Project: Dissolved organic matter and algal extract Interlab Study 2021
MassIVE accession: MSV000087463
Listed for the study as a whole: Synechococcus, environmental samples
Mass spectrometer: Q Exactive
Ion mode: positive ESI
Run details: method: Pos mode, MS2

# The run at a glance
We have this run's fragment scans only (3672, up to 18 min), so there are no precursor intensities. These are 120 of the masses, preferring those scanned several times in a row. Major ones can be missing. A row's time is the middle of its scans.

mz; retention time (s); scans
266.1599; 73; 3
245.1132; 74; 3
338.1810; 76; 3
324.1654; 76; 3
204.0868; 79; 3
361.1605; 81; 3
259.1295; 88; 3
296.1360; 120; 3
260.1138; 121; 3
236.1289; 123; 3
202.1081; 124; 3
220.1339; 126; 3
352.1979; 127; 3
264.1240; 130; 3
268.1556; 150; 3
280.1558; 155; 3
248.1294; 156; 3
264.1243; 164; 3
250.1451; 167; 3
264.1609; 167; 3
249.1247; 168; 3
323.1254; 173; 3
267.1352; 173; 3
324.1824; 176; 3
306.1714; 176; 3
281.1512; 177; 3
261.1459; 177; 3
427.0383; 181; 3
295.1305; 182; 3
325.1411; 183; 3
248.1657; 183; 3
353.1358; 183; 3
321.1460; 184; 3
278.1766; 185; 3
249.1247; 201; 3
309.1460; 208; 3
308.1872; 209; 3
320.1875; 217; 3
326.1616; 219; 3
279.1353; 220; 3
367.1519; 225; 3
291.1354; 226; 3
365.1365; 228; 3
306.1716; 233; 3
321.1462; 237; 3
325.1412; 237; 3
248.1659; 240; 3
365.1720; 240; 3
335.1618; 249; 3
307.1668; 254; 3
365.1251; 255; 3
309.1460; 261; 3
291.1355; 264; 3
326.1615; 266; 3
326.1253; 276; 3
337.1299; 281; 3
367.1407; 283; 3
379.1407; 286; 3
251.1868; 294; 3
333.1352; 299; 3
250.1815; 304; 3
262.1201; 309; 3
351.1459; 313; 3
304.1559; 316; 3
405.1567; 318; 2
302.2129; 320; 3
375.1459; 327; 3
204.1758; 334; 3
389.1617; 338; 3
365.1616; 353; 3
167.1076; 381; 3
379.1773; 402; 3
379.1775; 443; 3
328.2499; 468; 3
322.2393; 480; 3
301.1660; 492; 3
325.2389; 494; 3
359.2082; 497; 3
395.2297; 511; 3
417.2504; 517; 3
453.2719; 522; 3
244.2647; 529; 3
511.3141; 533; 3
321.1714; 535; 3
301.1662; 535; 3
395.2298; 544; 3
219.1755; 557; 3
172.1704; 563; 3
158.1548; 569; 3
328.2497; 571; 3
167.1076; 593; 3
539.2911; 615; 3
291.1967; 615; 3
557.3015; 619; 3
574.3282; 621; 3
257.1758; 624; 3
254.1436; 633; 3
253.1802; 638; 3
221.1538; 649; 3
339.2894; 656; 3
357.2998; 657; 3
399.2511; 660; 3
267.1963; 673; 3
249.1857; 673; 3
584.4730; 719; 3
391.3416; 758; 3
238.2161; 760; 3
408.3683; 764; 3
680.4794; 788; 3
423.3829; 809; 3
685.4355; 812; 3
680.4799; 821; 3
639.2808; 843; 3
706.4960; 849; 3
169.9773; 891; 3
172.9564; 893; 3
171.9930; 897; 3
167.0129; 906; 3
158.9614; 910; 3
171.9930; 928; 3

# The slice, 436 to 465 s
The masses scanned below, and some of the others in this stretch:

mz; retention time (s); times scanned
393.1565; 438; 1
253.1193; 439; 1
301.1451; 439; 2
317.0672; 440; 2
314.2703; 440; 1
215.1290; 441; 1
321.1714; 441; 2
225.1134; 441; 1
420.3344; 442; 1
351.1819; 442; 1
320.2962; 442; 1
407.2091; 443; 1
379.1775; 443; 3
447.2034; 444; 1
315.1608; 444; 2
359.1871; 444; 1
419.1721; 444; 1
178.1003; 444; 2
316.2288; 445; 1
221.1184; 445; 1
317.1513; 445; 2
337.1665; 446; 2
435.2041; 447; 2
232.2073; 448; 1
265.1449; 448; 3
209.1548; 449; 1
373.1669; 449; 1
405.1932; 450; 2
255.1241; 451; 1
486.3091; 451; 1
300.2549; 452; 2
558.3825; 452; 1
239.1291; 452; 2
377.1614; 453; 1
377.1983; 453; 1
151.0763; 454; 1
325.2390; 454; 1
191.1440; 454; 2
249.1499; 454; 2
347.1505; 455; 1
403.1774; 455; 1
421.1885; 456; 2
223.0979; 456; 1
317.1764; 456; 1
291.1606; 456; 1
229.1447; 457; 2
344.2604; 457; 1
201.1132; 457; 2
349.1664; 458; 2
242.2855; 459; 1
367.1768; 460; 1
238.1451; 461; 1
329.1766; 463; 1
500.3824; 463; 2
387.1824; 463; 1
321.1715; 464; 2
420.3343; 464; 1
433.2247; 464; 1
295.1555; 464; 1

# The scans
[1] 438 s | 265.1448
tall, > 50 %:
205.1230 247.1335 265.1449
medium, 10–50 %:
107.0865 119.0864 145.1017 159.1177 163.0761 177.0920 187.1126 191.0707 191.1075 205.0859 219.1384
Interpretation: Ion formula C15H21O4+; adduct and structure open.
Peaks: 265.1449 C15H21O4+ precursor; 247.1335 C15H19O3+; 219.1384 C14H19O2+; 205.1230 C13H17O2+; 205.0859 C12H13O3+; 191.1075 C12H15O2+; 191.0707 C11H11O3+; 187.1126 C13H15O+; 177.0920 C11H13O2+; 163.0761 C10H11O2+; 159.1177 C12H15+; 145.1017 C11H13+; 119.0864 C9H11+; 107.0865 C8H11+

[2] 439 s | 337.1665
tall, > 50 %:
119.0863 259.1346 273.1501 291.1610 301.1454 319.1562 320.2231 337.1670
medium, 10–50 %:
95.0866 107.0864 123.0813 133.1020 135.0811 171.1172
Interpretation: C18H25O6+; most likely C18H24O6 as [M+H]+. No structure assigned.
Peaks: 337.1670 C18H25O6+ precursor; 319.1562 C18H23O5+; 301.1454 C18H21O4+; 291.1610 C17H23O4+; 273.1501 C17H21O3+; 259.1346 C16H19O3+; 171.1172 C13H15+; 119.0863 C9H11+; 107.0864 C8H11+; 95.0866 C7H11+

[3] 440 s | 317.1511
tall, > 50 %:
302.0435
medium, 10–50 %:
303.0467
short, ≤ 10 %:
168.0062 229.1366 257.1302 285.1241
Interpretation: Ion formula probably C17H21N2O4+. This scan alone may not settle the call.

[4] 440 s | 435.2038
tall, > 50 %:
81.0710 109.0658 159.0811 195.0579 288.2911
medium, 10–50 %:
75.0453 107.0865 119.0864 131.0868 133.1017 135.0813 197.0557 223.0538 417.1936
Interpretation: Mass differences fit H2O to 417.1936. By mass alone: 131.0868 C10H11+, 119.0864 C9H11+, 109.0658 C7H9O+, 107.0865 C8H11+, 81.0710 C6H9+, 75.0453 C3H7O2+.

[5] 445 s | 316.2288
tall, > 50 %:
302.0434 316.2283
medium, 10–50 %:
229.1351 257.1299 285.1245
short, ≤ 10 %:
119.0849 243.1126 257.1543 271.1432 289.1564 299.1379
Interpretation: Ion formula probably C20H30NO2+. Much of the strong signal is not assigned to this ion.

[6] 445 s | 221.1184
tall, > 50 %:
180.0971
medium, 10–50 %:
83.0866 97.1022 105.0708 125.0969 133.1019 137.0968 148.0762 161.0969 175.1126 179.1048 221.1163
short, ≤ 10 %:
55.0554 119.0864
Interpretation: Ion formula C13H17O3+; adduct and structure open.

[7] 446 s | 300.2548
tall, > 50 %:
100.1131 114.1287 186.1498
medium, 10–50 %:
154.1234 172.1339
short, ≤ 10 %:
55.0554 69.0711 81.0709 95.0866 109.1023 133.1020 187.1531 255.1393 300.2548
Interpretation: Ion formula C17H34NO3+; adduct and structure open.
Peaks: 300.2548 C17H34NO3+ precursor; 186.1498 C10H20NO2+; 172.1339 C9H18NO2+; 154.1234 C9H16NO+; 114.1287 C7H16N+; 109.1023 C8H13+; 100.1131 C6H14N+; 95.0866 C7H11+; 81.0709 C6H9+; 69.0711 C5H9+; 55.0554 C4H7+

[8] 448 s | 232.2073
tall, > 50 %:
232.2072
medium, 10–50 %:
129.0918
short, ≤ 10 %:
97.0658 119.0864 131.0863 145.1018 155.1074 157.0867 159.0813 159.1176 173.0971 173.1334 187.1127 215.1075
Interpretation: Ion formula probably C16H26N+.

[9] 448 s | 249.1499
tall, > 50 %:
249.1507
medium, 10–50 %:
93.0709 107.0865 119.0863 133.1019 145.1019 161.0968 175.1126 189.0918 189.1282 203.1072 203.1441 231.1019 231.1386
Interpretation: C15H21O3+; most likely C15H20O3 as [M+H]+. No structure assigned.
Peaks: 249.1507 C15H21O3+ precursor; 231.1386 C15H19O2+; 203.1441 C14H19O+; 203.1072 C13H15O2+; 189.1282 C13H17O+; 189.0918 C12H13O2+; 175.1126 C12H15O+; 161.0968 C11H13O+; 145.1019 C11H13+; 119.0863 C9H11+; 107.0865 C8H11+; 93.0709 C7H9+

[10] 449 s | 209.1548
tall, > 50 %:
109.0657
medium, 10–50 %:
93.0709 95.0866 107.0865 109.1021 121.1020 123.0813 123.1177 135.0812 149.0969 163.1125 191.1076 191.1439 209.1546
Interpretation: Ion formula C13H21O2+; adduct and structure open.
Peaks: 209.1546 C13H21O2+ precursor; 191.1439 C13H19O+; 163.1125 C11H15O+; 149.0969 C10H13O+; 123.1177 C9H15+; 109.1021 C8H13+; 109.0657 C7H9O+; 107.0865 C8H11+; 95.0866 C7H11+; 93.0709 C7H9+

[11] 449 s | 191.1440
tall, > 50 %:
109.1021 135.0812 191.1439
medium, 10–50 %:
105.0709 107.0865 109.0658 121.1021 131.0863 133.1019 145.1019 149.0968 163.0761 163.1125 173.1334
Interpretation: Ion formula C13H19O+; adduct and structure open.
Peaks: 191.1439 C13H19O+ precursor; 173.1334 C13H17+; 163.1125 C11H15O+; 149.0968 C10H13O+; 145.1019 C11H13+; 131.0863 C10H11+; 109.1021 C8H13+; 109.0658 C7H9O+; 107.0865 C8H11+; 105.0709 C8H9+

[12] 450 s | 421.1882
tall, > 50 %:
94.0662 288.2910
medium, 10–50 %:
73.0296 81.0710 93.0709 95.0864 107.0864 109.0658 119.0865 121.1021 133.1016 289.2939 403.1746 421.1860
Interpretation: C22H29O8+; most likely C22H28O8 as [M+H]+. No structure assigned.
Peaks: 421.1860 C22H29O8+ precursor; 119.0865 C9H11+; 109.0658 C7H9O+; 107.0864 C8H11+; 95.0864 C7H11+; 93.0709 C7H9+; 81.0710 C6H9+; 73.0296 C3H5O2+

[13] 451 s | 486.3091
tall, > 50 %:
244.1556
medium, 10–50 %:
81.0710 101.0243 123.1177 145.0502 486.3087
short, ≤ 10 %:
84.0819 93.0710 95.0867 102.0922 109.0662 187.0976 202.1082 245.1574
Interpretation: Ion formula probably C25H44NO8+.
Peaks: 486.3087 C25H44NO8+ precursor; 244.1556 C12H22NO4+; 202.1082 C9H16NO4+; 187.0976 C9H15O4+; 145.0502 C6H9O4+; 123.1177 C9H15+; 109.0662 C7H9O+; 102.0922 C5H12NO+; 101.0243 C4H5O3+; 95.0867 C7H11+; 93.0710 C7H9+; 84.0819 C5H10N+; 81.0710 C6H9+
Structure candidates for C25H43NO8 [M+H]+, most likely first: CC(C)OC(=O)CCC(=O)OCCN1C(C)(C)CC(OC(=O)CCC(=O)OC(C)C)CC1(C)C (in silico) 0.11; other 0.89

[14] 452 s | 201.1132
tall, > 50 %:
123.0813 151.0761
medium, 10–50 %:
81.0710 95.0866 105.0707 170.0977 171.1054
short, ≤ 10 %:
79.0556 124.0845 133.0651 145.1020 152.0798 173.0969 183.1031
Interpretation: C10H17O4+; most likely C10H16O4 as [M+H]+. No structure assigned.
Peaks: 183.1031 C10H15O3+; 151.0761 C9H11O2+; 133.0651 C9H9O+; 105.0707 C8H9+; 95.0866 C7H11+; 81.0710 C6H9+; 79.0556 C6H7+
Structure candidates for C10H16O4 [M+H]+, most likely first: COC(=O)C1C(CC=O)CC(O)C1C 0.13; COC(=O)C1CC2CCC1C(O)C2O 0.05; 2-(4-methoxycarbonylcyclohexyl)acetic acid, COC(=O)C1CCC(CC(=O)O)CC1 0.04; methyl 5-(5-oxooxolan-2-yl)pentanoate, COC(=O)CCCCC1CCC(=O)O1 0.03; other 0.75

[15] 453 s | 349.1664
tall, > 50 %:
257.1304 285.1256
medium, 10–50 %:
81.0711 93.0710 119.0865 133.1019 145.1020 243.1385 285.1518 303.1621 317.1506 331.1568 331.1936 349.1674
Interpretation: C19H25O6+; most likely C19H24O6 as [M+H]+. No structure assigned.
Peaks: 349.1674 C19H25O6+ precursor; 331.1568 C19H23O5+; 303.1621 C18H23O4+; 285.1518 C18H21O3+; 243.1385 C16H19O2+; 145.1020 C11H13+; 119.0865 C9H11+; 93.0710 C7H9+; 81.0711 C6H9+

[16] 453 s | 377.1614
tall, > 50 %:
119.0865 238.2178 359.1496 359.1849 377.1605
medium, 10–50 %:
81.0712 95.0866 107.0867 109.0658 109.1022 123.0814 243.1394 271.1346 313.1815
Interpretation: C20H25O7+; most likely C20H24O7 as [M+H]+. No structure assigned.
Peaks: 377.1605 C20H25O7+ precursor; 359.1496 C20H23O6+; 271.1346 C17H19O3+; 243.1394 C16H19O2+; 119.0865 C9H11+; 109.1022 C8H13+; 109.0658 C7H9O+; 107.0867 C8H11+; 95.0866 C7H11+; 81.0712 C6H9+

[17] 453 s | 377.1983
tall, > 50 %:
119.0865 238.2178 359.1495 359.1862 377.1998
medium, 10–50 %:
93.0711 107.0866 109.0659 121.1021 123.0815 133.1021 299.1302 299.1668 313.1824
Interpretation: C21H29O6+; most likely C21H28O6 as [M+H]+. No structure assigned.
Peaks: 377.1998 C21H29O6+ precursor; 359.1862 C21H27O5+; 313.1824 C20H25O3+; 299.1668 C19H23O3+; 299.1302 C18H19O4+; 119.0865 C9H11+; 109.0659 C7H9O+; 107.0866 C8H11+; 93.0711 C7H9+

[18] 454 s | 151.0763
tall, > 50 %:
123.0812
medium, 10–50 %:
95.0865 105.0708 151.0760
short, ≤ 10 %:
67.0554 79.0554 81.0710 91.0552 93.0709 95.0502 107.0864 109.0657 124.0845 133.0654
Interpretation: Ion formula C9H11O2+; adduct and structure open.
Peaks: 151.0760 C9H11O2+ precursor; 105.0708 C8H9+; 95.0865 C7H11+; 81.0710 C6H9+; 79.0554 C6H7+; 67.0554 C5H7+

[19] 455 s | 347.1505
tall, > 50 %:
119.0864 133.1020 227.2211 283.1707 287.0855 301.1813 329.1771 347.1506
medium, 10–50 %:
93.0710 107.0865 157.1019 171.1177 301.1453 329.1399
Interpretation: Ion formula C19H23O6+; adduct and structure open. This scan alone may not settle the call.
Peaks: 347.1506 C19H23O6+ precursor; 329.1399 C19H21O5+; 301.1453 C18H21O4+; 171.1177 C13H15+; 157.1019 C12H13+; 119.0864 C9H11+; 107.0865 C8H11+; 93.0710 C7H9+

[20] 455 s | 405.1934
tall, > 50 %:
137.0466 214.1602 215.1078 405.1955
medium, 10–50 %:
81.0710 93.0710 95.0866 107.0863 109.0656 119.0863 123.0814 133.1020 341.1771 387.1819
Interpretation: C22H29O7+; most likely C22H28O7 as [M+H]+. No structure assigned.
Peaks: 405.1955 C22H29O7+ precursor; 387.1819 C22H27O6+; 341.1771 C21H25O4+; 215.1078 C14H15O2+; 119.0863 C9H11+; 109.0656 C7H9O+; 107.0863 C8H11+; 95.0866 C7H11+; 93.0710 C7H9+; 81.0710 C6H9+

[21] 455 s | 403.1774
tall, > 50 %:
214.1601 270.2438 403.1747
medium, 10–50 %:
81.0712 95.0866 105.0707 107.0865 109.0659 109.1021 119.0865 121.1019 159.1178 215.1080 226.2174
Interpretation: Comes out with scan 12, and the two masses fit one molecule, C22H28O8, as [M+H]+ there and [M+H-H2O]+ here. That would make the ion C22H27O7+.
Peaks: 403.1747 C22H27O7+ precursor; 215.1080 C14H15O2+; 159.1178 C12H15+; 119.0865 C9H11+; 109.1021 C8H13+; 109.0659 C7H9O+; 107.0865 C8H11+; 105.0707 C8H9+; 95.0866 C7H11+; 81.0712 C6H9+

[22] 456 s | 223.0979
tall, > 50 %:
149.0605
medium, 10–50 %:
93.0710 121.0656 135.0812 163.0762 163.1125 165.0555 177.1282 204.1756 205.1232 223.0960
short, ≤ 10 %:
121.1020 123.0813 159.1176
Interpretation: Ion formula C12H15O4+; adduct and structure open.
Peaks: 223.0960 C12H15O4+ precursor; 165.0555 C9H9O3+; 163.0762 C10H11O2+; 149.0605 C9H9O2+; 121.0656 C8H9O+; 93.0710 C7H9+

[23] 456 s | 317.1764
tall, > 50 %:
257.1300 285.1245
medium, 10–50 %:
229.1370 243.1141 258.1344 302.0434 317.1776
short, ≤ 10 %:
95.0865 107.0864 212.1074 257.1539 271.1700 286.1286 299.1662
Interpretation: C19H25O4+; most likely C19H24O4 as [M+H]+. No structure assigned. Much of the strong signal is not assigned to this ion.

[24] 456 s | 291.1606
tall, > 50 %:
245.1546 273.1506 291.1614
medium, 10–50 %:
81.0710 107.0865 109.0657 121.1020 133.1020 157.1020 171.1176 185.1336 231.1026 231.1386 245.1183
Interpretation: Ion formula C17H23O4+; adduct and structure open.
Peaks: 291.1614 C17H23O4+ precursor; 273.1506 C17H21O3+; 245.1546 C16H21O2+; 245.1183 C15H17O3+; 231.1386 C15H19O2+; 231.1026 C14H15O3+; 185.1336 C14H17+; 171.1176 C13H15+; 157.1020 C12H13+; 109.0657 C7H9O+; 107.0865 C8H11+; 81.0710 C6H9+

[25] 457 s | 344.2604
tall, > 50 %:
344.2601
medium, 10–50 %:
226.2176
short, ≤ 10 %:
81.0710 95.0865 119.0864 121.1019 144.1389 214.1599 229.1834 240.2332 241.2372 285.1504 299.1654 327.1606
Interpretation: C22H34NO2+; most likely C22H33NO2 as [M+H]+. No structure assigned.
Peaks: 344.2601 C22H34NO2+ precursor; 240.2332 C15H30NO+; 229.1834 C16H23N+•; 226.2176 C14H28NO+; 214.1599 C15H20N+; 144.1389 C8H18NO+; 119.0864 C9H11+; 95.0865 C7H11+; 81.0710 C6H9+

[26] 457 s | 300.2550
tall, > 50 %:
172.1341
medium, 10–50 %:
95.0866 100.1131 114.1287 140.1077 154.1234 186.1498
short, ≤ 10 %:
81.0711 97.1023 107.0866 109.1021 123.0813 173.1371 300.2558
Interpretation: Ion formula probably C17H34NO3+.
Peaks: 300.2558 C17H34NO3+ precursor; 186.1498 C10H20NO2+; 172.1341 C9H18NO2+; 154.1234 C9H16NO+; 140.1077 C8H14NO+; 114.1287 C7H16N+; 109.1021 C8H13+; 107.0866 C8H11+; 100.1131 C6H14N+; 97.1023 C7H13+; 95.0866 C7H11+; 81.0711 C6H9+

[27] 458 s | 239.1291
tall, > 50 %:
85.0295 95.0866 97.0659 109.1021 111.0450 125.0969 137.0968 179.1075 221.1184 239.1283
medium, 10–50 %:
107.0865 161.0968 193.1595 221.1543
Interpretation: C13H19O4+; most likely C13H18O4 as [M+H]+. No structure assigned.
Peaks: 239.1283 C13H19O4+ precursor; 221.1184 C13H17O3+; 179.1075 C11H15O2+; 161.0968 C11H13O+; 137.0968 C9H13O+; 125.0969 C8H13O+; 111.0450 C6H7O2+; 109.1021 C8H13+; 107.0865 C8H11+; 97.0659 C6H9O+; 95.0866 C7H11+; 85.0295 C4H5O2+

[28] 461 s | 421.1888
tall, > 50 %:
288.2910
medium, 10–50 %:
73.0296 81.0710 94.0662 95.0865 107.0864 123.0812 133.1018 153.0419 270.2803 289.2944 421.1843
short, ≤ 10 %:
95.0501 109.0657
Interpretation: Ion formula probably C22H29O8+. Much of the strong signal is not assigned to this ion.

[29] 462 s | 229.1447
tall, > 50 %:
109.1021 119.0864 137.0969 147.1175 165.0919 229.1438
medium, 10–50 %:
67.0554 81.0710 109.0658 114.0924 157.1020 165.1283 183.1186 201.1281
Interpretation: C12H21O4+; most likely C12H20O4 as [M+H]+. No structure assigned.
Peaks: 229.1438 C12H21O4+ precursor; 165.1283 C11H17O+; 165.0919 C10H13O2+; 157.1020 C12H13+; 147.1175 C11H15+; 137.0969 C9H13O+; 119.0864 C9H11+; 109.1021 C8H13+; 109.0658 C7H9O+; 81.0710 C6H9+; 67.0554 C5H7+

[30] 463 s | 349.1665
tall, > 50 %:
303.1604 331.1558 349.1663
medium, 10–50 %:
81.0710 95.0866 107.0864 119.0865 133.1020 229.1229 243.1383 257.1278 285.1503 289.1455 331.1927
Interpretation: C19H25O6+; most likely C19H24O6 as [M+H]+. No structure assigned.
Peaks: 349.1663 C19H25O6+ precursor; 331.1558 C19H23O5+; 303.1604 C18H23O4+; 289.1455 C17H21O4+; 285.1503 C18H21O3+; 243.1383 C16H19O2+; 229.1229 C15H17O2+; 119.0865 C9H11+; 107.0864 C8H11+; 95.0866 C7H11+; 81.0710 C6H9+

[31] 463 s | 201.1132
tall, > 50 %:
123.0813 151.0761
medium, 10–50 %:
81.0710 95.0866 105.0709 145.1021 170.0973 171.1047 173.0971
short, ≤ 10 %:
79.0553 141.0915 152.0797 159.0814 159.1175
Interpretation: C10H17O4+; most likely C10H16O4 as [M+H]+. No structure assigned.
Peaks: 151.0761 C9H11O2+; 141.0915 C8H13O2+; 105.0709 C8H9+; 95.0866 C7H11+; 81.0710 C6H9+; 79.0553 C6H7+
Structure candidates for C10H16O4 [M+H]+, most likely first: COC(=O)C1C(CC=O)CC(O)C1C 0.13; COC(=O)C1CC2CCC1C(O)C2O 0.05; 2-(4-methoxycarbonylcyclohexyl)acetic acid, COC(=O)C1CCC(CC(=O)O)CC1 0.04; methyl 5-(5-oxooxolan-2-yl)pentanoate, COC(=O)CCCCC1CCC(=O)O1 0.03; other 0.75

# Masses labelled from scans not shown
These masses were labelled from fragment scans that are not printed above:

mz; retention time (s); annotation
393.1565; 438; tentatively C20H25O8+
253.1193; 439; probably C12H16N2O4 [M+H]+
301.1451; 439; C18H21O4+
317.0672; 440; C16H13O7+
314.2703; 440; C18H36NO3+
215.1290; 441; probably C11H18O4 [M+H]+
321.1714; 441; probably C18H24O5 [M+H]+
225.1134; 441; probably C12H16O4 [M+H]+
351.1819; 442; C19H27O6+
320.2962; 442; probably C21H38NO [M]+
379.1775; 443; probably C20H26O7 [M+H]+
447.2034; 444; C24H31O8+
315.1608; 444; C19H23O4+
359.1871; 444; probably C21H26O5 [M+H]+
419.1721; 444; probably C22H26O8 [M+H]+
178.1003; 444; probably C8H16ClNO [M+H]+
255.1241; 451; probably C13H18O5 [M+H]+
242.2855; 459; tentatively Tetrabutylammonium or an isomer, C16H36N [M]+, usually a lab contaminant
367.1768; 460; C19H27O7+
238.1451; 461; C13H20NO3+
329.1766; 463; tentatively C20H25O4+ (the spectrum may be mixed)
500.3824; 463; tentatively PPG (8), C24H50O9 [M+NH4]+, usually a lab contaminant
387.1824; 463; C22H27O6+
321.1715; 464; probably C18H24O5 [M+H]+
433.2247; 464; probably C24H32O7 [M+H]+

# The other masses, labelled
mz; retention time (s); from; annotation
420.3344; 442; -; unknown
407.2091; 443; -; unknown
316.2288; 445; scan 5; tentatively C20H30NO2+ (the spectrum may be mixed)
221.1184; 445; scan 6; probably C13H17O3+
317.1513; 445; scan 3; tentatively C17H21N2O4+
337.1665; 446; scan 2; probably C18H24O6 [M+H]+
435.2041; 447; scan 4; unknown
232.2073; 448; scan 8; tentatively C16H26N+
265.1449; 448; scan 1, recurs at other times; C15H21O4+ (perhaps background, or a peak's tail)
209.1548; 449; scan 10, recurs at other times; C13H21O2+ (perhaps background, or a peak's tail)
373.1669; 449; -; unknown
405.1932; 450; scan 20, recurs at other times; probably C22H28O7 [M+H]+ (perhaps background, or a peak's tail)
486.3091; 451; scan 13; tentatively C25H44NO8+
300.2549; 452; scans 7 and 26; C17H34NO3+
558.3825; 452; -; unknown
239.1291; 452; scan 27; probably C13H18O4 [M+H]+
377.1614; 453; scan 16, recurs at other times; probably C20H24O7 [M+H]+ (perhaps background, or a peak's tail)
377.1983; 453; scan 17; probably C21H28O6 [M+H]+
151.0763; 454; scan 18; C9H11O2+
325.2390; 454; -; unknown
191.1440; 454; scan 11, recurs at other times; C13H19O+ (perhaps background, or a peak's tail)
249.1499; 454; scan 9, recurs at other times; probably C15H20O3 [M+H]+ (perhaps background, or a peak's tail)
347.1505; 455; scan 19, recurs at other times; probably C19H23O6+ (perhaps background, or a peak's tail)
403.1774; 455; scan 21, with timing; probably [M+H-H2O]+ of the molecule that gives 421.1885 (C22H28O8)
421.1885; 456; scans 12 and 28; probably C22H28O8 [M+H]+
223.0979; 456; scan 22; C12H15O4+
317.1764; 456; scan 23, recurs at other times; probably C19H24O4 [M+H]+ (the spectrum may be mixed) (perhaps background, or a peak's tail)
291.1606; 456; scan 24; C17H23O4+
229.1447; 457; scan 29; probably C12H20O4 [M+H]+
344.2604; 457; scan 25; probably C22H33NO2 [M+H]+
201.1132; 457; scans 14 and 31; probably C10H16O4 [M+H]+
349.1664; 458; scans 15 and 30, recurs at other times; probably C19H24O6 [M+H]+ (perhaps background, or a peak's tail)
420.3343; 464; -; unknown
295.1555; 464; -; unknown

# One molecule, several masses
- At 456 s, 2 masses probably come from one molecule, C22H28O8: 421.1885 [M+H]+ and 403.1774 [M+H-H2O]+.